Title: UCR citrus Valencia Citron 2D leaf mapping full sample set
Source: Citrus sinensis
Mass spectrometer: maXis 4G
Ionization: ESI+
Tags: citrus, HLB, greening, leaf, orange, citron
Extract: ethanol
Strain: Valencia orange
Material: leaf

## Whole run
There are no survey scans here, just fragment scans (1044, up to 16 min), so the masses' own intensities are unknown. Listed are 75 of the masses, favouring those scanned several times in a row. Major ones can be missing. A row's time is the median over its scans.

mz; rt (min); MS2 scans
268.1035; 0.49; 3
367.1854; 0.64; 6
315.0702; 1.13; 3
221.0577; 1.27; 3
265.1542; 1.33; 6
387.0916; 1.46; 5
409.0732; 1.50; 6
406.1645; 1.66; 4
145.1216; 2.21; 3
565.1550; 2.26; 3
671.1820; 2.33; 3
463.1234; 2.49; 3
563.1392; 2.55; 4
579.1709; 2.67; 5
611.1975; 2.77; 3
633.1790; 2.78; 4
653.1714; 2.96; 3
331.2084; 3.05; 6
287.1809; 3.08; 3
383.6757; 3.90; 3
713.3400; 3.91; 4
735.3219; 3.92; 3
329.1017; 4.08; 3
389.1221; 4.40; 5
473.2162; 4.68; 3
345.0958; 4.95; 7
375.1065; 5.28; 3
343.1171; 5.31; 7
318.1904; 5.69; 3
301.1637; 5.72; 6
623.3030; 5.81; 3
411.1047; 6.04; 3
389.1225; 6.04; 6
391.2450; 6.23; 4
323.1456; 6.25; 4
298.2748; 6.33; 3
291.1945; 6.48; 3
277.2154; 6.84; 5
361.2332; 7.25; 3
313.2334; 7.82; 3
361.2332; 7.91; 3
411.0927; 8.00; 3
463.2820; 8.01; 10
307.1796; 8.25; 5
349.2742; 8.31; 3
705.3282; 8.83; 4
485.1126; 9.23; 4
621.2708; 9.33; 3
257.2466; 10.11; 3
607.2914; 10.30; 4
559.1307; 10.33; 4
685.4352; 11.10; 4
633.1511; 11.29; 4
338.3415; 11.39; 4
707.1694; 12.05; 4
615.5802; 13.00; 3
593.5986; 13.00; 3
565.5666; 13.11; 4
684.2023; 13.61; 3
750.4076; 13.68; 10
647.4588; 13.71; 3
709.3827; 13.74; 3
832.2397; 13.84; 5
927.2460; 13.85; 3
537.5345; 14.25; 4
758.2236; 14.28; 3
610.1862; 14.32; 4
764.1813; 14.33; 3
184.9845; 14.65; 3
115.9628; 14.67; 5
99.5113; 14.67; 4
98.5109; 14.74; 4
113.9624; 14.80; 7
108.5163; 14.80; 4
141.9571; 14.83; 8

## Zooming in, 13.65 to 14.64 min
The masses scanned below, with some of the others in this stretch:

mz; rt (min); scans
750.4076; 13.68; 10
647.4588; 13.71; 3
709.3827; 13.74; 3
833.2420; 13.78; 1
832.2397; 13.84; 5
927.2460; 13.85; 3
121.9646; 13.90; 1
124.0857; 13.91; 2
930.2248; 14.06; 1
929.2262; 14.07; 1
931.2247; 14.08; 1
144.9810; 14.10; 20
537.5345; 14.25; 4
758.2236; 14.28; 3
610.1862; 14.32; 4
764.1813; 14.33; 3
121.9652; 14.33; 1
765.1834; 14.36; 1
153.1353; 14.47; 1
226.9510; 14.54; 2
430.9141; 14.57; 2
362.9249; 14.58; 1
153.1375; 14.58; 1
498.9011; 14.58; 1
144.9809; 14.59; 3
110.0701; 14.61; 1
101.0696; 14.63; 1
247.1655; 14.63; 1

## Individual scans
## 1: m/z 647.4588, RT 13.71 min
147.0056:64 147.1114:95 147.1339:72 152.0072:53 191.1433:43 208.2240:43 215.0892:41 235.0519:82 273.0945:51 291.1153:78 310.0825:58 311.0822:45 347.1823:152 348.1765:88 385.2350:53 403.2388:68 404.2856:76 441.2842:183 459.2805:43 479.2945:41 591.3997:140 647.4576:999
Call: Best ion formula, uncertain: C42H64O3P+. A better scan would help confirm this.

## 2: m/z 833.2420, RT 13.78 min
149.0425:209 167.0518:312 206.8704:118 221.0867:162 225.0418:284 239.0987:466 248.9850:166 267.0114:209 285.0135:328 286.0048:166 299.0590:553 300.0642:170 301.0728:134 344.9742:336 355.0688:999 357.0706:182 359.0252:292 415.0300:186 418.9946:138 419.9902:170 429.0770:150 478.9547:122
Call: Likely siloxane background ion. A better scan would help confirm this.

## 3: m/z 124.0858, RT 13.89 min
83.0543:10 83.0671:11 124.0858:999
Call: The ion is C6H10N3+. A better scan would help confirm this.

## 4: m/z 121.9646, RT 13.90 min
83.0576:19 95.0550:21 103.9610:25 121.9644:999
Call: Likely inorganic or metal-containing ion. A better scan would help confirm this.

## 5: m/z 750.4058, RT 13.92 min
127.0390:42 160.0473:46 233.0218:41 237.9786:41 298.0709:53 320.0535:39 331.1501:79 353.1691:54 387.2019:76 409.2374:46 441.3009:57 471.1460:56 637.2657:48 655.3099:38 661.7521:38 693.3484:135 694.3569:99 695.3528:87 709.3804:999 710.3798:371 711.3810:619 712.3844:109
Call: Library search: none. Candidate ion formulas, none certain: C39H60NO13+, score 0.19.

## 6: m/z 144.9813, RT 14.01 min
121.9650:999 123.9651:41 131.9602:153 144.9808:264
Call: Likely inorganic or metal-containing ion.

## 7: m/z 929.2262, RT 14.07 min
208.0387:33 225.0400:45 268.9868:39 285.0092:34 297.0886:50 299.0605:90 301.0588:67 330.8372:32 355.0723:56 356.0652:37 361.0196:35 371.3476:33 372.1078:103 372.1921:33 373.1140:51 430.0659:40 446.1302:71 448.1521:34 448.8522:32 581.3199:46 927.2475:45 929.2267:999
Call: Likely siloxane background ion. A better scan would help confirm this.

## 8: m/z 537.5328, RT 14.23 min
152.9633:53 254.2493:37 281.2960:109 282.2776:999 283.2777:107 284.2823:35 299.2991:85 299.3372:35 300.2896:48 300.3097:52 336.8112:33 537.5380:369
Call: Tentatively N-[2-(hexadecanoylamino)ethyl]hexadecanamide, CCCCCCCCCCCCCCCC(=O)NCCNC(=O)CCCCCCCCCCCCCCC or a related isomer (C34H68N2O2, [M+H]+). A better scan would help confirm this.
Peak formulas, by exact mass:
- 537.5380 C34H69N2O2+ precursor
- 300.2896 C18H38NO2+
- 282.2776 C18H36NO+
- 281.2960 C18H37N2+

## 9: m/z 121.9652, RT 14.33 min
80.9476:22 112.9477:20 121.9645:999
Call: Likely inorganic or metal-containing ion. A better scan would help confirm this.

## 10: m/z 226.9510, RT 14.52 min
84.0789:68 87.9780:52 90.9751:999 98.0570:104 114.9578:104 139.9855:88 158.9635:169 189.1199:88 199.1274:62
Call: Likely salt cluster ion.

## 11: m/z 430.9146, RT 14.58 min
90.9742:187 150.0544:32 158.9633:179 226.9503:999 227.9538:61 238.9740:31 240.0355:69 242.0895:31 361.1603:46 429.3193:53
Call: Likely salt cluster ion.

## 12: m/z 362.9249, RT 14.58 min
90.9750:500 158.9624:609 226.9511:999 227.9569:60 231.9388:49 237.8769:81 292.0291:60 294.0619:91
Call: Likely salt cluster ion.

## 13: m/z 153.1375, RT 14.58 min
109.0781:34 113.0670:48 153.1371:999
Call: The ion is C9H17N2+. A better scan would help confirm this.

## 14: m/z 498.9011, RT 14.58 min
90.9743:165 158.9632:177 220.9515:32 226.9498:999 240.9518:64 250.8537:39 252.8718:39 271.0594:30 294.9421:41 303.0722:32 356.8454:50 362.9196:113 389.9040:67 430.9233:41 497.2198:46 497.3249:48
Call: Likely salt cluster ion.

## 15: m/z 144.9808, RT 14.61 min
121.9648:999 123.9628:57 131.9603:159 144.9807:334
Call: Likely inorganic or metal-containing ion.

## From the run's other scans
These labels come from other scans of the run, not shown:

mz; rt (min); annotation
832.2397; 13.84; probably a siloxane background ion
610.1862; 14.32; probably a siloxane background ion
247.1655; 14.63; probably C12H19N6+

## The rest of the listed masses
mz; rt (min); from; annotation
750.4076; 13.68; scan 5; no label
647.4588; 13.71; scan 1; tentatively C42H64O3P+
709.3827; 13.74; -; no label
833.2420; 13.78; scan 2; probably a siloxane background ion
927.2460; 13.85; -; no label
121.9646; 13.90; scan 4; probably an inorganic or metal-containing ion
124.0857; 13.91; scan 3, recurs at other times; probably C6H10N3+ (perhaps background, or a peak's tail)
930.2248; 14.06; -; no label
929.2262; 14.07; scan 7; probably a siloxane background ion
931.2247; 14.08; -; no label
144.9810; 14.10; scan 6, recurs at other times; probably an inorganic or metal-containing ion (perhaps background, or a peak's tail)
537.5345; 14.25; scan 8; tentatively N-[2-(hexadecanoylamino)ethyl]hexadecanamide or an isomer, C34H68N2O2 [M+H]+, usually a lab contaminant
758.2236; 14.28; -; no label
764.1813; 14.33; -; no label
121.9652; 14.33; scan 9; probably an inorganic or metal-containing ion
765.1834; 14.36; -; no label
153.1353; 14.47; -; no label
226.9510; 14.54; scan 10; probably a salt cluster ion
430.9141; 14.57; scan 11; probably a salt cluster ion
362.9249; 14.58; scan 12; probably a salt cluster ion
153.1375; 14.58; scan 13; probably C9H17N2+
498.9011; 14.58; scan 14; probably a salt cluster ion
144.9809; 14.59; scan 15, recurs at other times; probably an inorganic or metal-containing ion (perhaps background, or a peak's tail)
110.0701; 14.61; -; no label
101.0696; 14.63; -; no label